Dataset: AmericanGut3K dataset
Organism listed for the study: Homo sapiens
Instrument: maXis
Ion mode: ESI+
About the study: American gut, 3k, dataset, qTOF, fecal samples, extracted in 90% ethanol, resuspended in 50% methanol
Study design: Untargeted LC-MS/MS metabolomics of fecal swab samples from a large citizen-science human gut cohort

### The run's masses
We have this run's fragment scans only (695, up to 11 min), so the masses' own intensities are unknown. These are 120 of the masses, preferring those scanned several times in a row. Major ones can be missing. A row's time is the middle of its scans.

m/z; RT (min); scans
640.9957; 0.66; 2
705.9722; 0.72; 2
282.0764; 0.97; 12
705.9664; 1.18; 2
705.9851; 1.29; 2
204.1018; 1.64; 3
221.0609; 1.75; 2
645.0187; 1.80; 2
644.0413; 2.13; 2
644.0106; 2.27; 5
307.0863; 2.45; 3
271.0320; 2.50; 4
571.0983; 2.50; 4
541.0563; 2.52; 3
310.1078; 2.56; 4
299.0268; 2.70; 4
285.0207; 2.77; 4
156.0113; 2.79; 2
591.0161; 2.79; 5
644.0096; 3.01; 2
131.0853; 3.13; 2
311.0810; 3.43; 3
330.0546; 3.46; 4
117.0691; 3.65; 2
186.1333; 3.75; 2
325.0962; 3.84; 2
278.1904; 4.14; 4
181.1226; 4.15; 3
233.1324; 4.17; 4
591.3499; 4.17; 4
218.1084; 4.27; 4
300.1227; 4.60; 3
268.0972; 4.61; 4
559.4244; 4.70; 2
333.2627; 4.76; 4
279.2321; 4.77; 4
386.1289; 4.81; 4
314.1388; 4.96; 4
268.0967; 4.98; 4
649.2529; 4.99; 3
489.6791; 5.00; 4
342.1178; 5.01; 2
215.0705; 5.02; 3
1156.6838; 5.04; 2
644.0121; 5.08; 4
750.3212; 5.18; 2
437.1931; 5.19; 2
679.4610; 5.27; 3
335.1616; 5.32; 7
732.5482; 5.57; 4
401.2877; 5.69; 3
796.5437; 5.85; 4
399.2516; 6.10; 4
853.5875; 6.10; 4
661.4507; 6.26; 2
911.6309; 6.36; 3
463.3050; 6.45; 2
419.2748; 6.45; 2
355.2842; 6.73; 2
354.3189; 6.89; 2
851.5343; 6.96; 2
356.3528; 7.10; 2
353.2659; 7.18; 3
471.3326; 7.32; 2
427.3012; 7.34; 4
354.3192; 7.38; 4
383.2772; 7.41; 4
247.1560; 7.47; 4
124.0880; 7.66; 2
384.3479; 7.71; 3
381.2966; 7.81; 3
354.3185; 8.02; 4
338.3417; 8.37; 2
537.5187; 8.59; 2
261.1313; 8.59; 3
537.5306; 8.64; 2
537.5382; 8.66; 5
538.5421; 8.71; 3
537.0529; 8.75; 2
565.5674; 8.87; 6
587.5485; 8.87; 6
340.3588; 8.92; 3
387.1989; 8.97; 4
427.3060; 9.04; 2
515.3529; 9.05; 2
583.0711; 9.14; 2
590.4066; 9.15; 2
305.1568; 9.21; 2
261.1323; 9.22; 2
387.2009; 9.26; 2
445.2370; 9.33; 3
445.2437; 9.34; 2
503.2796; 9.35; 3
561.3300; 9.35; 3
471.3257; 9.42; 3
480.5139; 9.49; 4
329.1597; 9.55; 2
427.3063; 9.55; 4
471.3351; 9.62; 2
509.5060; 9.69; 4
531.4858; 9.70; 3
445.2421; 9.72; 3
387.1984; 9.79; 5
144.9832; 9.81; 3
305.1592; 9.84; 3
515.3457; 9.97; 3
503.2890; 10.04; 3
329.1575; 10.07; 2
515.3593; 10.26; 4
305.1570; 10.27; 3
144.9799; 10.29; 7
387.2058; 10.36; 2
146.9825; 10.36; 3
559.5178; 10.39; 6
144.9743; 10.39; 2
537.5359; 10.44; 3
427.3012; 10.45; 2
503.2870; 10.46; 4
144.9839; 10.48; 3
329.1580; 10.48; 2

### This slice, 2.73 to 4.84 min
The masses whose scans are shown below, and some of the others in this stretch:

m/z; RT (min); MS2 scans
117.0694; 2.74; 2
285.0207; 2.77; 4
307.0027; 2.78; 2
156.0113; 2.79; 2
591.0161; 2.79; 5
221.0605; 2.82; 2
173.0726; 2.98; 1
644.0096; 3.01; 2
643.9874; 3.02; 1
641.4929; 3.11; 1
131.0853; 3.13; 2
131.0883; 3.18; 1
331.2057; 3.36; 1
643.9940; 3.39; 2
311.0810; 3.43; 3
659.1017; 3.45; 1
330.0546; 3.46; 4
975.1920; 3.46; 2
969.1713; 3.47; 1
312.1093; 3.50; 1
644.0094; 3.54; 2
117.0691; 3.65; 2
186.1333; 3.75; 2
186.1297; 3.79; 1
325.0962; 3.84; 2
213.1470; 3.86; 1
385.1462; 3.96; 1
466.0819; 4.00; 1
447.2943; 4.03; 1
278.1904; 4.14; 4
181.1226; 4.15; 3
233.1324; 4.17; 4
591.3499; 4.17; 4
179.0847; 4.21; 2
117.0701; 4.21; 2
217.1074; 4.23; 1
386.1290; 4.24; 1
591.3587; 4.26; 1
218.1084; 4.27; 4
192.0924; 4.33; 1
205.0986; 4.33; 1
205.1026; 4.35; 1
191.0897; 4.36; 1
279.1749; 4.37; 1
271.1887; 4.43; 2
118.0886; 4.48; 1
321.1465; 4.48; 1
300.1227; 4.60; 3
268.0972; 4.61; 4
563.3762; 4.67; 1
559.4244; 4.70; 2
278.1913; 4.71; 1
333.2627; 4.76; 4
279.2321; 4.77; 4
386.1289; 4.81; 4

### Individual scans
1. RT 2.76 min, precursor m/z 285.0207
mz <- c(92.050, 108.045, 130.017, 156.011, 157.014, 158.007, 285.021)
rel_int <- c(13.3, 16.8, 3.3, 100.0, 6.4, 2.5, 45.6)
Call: C10H9ClN4O2S, seen as [M+H]+; assigned to Sulfachloropyridazine, Nc1ccc(S(=O)(=O)Nc2ccc(Cl)nn2)cc1. (p = 0.91).
Candidates for C10H9ClN4O2S [M+H]+, with the chance of each: 0.91 Sulfachloropyridazine, Nc1ccc(S(=O)(=O)Nc2ccc(Cl)nn2)cc1; 0.04 Sulfaclozine, Nc1ccc(S(=O)(=O)Nc2cncc(Cl)n2)cc1; 0.05 none of these
Peaks: 285.021: C10H10ClN4O2S+ (precursor); 156.011: C6H6NO2S+ (*S(=O)(=O)c1ccc(N)cc1); 108.045: C6H6NO+; 92.050: C6H6N+ (*c1ccc(N)cc1)

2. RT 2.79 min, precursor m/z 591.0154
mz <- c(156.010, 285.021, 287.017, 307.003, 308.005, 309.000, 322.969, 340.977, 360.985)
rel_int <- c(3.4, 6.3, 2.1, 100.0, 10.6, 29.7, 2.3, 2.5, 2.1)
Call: Comes out with scan 1, and together they fit one molecule, C10H9ClN4O2S, as [M+H]+ there and [2M+Na]+ here. So this ion is probably C20H18Cl2N8NaO4S2+.

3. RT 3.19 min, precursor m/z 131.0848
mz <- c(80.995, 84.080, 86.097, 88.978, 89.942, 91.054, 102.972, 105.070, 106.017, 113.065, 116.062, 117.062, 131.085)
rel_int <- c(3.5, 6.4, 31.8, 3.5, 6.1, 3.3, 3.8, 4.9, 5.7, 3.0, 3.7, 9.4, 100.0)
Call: Low-mass fragments fit 105.070 C8H9+, 91.054 C7H7+. No confident formula. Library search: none.

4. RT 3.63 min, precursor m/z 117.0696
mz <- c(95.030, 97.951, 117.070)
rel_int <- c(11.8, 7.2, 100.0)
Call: Best ion formula, uncertain: C9H9+. A better scan would help confirm this.

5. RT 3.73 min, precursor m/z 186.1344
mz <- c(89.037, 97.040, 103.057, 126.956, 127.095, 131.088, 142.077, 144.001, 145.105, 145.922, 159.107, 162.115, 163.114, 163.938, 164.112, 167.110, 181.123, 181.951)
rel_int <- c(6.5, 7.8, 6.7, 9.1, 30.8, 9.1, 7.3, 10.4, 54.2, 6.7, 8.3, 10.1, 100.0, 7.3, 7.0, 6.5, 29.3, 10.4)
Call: Low-mass fragments fit 97.040 C4H5N2O+. No confident formula. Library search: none.

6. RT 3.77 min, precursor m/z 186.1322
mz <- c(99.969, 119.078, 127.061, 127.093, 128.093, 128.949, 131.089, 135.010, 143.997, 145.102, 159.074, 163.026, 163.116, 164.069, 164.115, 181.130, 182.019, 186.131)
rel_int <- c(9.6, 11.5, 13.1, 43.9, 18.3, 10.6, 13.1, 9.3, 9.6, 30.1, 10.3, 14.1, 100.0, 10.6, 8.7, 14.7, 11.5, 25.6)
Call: No confident formula. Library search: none.

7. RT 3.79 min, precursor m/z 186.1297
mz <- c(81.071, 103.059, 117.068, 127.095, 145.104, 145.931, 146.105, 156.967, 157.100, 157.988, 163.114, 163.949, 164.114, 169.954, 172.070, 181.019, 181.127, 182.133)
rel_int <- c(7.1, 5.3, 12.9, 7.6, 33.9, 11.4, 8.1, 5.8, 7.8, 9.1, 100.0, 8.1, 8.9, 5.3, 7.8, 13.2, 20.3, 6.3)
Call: No confident formula. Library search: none.

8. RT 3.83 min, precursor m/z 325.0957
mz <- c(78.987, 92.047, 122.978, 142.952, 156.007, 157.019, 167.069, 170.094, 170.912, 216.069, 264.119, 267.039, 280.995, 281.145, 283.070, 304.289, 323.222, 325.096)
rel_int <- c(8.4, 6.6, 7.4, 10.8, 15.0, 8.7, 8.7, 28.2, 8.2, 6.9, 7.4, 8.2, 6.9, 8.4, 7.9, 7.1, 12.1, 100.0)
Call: Composition C13H17N4O4S+; not identified further. A better scan would help confirm this.

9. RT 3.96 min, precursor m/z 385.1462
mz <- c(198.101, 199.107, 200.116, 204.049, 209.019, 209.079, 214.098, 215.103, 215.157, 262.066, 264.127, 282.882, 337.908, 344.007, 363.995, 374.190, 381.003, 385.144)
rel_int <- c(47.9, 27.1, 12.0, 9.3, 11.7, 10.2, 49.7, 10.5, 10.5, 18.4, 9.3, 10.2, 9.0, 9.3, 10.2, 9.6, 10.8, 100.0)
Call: Best ion formula, uncertain: C18H21N6O2S+. A better scan would help confirm this.

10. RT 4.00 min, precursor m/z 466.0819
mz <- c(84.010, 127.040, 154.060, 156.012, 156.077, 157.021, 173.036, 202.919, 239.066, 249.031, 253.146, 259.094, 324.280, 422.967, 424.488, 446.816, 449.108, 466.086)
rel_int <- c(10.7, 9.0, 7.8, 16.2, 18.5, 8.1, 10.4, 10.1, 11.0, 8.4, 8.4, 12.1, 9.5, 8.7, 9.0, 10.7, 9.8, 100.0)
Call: Best ion formula, uncertain: C18H20N5O6S2+. A better scan would help confirm this.

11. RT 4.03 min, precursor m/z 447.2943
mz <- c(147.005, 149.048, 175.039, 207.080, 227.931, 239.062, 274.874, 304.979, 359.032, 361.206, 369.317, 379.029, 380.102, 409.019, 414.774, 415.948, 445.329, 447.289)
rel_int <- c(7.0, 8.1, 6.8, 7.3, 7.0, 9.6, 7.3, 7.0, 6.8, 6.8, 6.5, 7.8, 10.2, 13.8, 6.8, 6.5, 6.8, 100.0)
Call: Best ion formula, uncertain: C21H44NaO8+. Another ion of the same compound would help confirm this.

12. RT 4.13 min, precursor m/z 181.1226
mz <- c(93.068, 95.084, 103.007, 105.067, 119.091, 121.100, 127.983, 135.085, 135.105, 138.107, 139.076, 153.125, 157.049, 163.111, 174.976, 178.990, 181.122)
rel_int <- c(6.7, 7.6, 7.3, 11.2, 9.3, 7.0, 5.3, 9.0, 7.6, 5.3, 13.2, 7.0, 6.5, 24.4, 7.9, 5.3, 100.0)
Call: Likely formula C11H16O2 ([M+H]+, ion C11H17O2+).

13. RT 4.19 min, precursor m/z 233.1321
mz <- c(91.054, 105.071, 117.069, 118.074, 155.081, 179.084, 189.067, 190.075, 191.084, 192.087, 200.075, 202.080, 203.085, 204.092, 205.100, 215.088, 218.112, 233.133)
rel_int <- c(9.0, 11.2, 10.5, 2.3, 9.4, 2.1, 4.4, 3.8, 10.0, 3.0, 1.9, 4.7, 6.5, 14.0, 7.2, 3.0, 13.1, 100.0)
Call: Composition C18H17+; not identified further. A better scan would help confirm this.

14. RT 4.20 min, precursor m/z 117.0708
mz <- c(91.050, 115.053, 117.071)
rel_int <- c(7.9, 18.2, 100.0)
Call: Composition C9H9+; not identified further.

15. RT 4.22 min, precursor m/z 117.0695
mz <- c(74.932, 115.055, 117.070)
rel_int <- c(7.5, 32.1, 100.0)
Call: Best ion formula, uncertain: C9H9+. A better scan would help confirm this.

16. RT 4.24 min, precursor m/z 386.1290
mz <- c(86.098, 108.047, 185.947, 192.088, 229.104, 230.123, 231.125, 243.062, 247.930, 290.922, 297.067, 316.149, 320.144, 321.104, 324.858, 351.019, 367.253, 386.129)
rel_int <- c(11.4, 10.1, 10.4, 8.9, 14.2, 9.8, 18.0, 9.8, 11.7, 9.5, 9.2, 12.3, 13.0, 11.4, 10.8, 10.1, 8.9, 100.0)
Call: Best ion formula, uncertain: C18H20N5O3S+. A better scan would help confirm this.

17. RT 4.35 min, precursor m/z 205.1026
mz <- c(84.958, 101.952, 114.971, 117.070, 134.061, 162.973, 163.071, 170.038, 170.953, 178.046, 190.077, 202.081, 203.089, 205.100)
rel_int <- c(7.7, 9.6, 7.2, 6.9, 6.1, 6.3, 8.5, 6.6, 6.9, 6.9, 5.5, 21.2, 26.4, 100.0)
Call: Best ion formula, uncertain: C16H13+. A better scan would help confirm this.

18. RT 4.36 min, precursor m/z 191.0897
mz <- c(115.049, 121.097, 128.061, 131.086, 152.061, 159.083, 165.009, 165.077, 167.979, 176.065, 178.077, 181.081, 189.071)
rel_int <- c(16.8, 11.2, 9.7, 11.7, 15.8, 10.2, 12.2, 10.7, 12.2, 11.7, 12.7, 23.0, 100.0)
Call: Low-mass fragments fit 131.086 C10H11+, 115.049 C4H7N2O2+. No confident formula. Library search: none.

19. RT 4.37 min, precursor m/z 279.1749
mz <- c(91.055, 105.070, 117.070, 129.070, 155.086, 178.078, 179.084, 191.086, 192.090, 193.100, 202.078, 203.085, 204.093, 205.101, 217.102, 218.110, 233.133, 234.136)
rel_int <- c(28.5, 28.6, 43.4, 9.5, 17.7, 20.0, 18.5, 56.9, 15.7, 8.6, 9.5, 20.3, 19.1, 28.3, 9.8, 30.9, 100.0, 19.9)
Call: Best ion formula, uncertain: C20H23O+. (p = 0.79).
Peaks: 233.133: C18H17+ (C2H6O lost); 218.110: C17H14+•; 217.102: C17H13+; 205.101: C16H13+ (C4H10O lost); 204.093: C16H12+•; 193.100: C15H13+ (C5H10O lost); 191.086: C15H11+ (C5H12O lost); 179.084: C14H11+; 178.078: C14H10+•; 155.086: C12H11+; 129.070: C10H9+; 117.070: C9H9+; 105.070: C8H9+; 91.055: C7H7+

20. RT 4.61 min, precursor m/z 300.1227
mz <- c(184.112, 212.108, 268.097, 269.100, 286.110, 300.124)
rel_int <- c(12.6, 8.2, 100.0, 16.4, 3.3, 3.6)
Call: Likely formula C17H17NO4 ([M+H]+, ion C17H18NO4+). (p = 1.00). Likely class: Coumarins and derivatives.
Candidates for C17H17NO4 [M+H]+, with the chance of each: 0.20 COC(=O)c1cc2cc3c4c(c2oc1=O)CCCN4CCC3 (in silico); 0.80 none of these
Peaks: 300.124: C17H18NO4+ (precursor); 268.097: C16H14NO3+ (CH4O lost); 212.108: C14H14NO+ (C3H4O3 lost); 184.112: C13H14N+

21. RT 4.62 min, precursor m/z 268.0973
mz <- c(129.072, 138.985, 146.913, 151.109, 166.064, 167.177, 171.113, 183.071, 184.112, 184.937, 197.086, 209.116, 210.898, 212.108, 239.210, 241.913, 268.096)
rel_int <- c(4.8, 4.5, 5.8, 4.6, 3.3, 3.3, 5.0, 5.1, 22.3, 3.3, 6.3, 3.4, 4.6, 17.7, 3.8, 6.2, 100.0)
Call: Best ion formula, uncertain: C16H14NO3+.

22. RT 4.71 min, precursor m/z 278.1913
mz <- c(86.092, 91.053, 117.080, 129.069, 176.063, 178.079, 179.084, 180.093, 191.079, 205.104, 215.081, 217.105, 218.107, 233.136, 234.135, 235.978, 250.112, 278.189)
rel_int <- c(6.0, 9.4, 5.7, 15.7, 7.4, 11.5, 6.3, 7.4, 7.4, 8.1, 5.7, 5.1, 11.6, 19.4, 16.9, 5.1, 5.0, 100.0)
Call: Best ion formula, uncertain: C20H24N+.

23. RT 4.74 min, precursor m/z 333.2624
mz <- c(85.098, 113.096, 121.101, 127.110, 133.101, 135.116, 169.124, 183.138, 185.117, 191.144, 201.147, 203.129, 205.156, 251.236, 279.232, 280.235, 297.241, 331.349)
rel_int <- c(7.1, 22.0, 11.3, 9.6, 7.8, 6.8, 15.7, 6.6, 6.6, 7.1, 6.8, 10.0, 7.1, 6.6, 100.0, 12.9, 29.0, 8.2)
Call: Likely formula C18H36O5 ([M+H]+, ion C18H37O5+). (p = 0.91). Likely class: Fatty Acyls.
Candidates for C18H36O5 [M+H]+, with the chance of each: 0.09 10,11,12-trihydroxyoctadecanoic acid, CCCCCCC(O)C(O)C(O)CCCCCCCCC(=O)O; 0.04 9,11,12-trihydroxyoctadecanoic acid, CCCCCCC(O)C(O)CC(O)CCCCCCCC(=O)O; 0.04 9,10,12-trihydroxyoctadecanoic acid, CCCCCCC(O)CC(O)C(O)CCCCCCCC(=O)O; 0.03 Isophloionolic acid, O=C(O)CCCCCCCC(O)C(O)CCCCCCCCO; 0.80 none of these
Peaks: 297.241: C18H33O3+ (2 H2O lost); 279.232: C18H31O2+ (3 H2O lost); 251.236: C17H31O+; 201.147: C11H21O3+; 183.138: C11H19O2+; 135.116: C10H15+; 133.101: C10H13+; 121.101: C9H13+; 113.096: C7H13O+

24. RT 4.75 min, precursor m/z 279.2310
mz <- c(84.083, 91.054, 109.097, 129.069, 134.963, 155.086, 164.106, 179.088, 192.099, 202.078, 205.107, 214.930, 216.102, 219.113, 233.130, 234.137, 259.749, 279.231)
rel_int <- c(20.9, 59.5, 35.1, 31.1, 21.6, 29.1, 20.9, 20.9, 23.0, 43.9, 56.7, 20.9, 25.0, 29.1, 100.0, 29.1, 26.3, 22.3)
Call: Composition C18H31O2+; not identified further. A better scan would help confirm this.

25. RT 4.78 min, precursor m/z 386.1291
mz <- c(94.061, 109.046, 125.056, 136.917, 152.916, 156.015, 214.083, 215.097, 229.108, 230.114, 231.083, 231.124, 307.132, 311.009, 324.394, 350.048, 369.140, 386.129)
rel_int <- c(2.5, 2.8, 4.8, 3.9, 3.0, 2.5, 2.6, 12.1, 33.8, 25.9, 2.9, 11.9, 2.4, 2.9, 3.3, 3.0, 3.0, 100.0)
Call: Likely formula C18H19N5O3S ([M+H]+, ion C18H20N5O3S+). (p = 0.81).
Candidates for C18H19N5O3S [M+H]+, with the chance of each: 0.21 COc1ccc(C)c(Nc2nccnc2NS(=O)(=O)c2cccc(N)c2)c1; 0.79 none of these
Peaks: 386.129: C18H20N5O3S+ (precursor); 231.124: C12H15N4O+; 231.083: C14H15OS+; 229.108: C12H13N4O+; 215.097: C8H15N4OS+

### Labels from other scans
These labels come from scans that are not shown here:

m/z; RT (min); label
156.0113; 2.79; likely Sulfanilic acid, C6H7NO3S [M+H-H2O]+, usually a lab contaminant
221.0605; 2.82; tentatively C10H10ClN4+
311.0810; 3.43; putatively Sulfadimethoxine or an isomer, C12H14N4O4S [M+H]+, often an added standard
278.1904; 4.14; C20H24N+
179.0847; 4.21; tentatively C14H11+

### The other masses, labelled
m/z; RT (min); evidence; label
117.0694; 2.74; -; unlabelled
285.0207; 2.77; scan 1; Sulfachloropyridazine, C10H9ClN4O2S [M+H]+, often an added standard
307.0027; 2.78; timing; probably [M+Na]+ of the molecule that gives 285.0207 (Sulfachloropyridazine), often an added standard
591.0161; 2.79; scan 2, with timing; probably [2M+Na]+ of the molecule that gives 285.0207 (Sulfachloropyridazine), often an added standard
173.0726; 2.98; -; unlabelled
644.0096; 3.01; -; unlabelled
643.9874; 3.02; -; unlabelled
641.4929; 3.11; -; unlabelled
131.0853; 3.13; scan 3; unlabelled
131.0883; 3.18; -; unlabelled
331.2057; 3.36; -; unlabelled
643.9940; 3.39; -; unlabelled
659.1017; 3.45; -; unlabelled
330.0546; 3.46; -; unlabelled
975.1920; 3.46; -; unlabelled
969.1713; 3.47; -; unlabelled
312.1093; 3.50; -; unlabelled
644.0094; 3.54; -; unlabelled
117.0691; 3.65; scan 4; tentatively C9H9+
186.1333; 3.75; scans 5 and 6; unlabelled
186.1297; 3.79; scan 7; unlabelled
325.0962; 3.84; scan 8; probably C13H17N4O4S+
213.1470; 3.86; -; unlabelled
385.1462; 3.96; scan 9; tentatively C18H21N6O2S+
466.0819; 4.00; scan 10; tentatively C18H20N5O6S2+
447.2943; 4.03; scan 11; tentatively C21H44NaO8+
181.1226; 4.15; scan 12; probably C11H16O2 [M+H]+
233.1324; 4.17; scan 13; probably C18H17+
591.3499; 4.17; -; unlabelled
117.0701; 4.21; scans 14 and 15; probably C9H9+
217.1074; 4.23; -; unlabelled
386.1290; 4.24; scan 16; tentatively C18H20N5O3S+
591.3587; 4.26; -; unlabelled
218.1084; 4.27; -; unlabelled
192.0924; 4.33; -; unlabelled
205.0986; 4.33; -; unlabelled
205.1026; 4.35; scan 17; tentatively C16H13+
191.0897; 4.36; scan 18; unlabelled
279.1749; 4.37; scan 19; tentatively C20H23O+
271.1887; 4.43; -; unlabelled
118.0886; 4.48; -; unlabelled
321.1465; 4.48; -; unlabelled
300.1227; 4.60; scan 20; probably C17H17NO4 [M+H]+
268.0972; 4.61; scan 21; tentatively C16H14NO3+
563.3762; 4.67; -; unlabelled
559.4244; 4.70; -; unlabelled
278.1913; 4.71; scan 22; tentatively C20H24N+
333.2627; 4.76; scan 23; probably C18H36O5 [M+H]+
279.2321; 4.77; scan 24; probably C18H31O2+
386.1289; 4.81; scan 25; probably C18H19N5O3S [M+H]+

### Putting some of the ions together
- At 2.77 min, 3 masses probably come from one molecule, Sulfachloropyridazine (C10H9ClN4O2S), often an added standard: 285.0207 [M+H]+, 307.0027 [M+Na]+ and 591.0161 [2M+Na]+.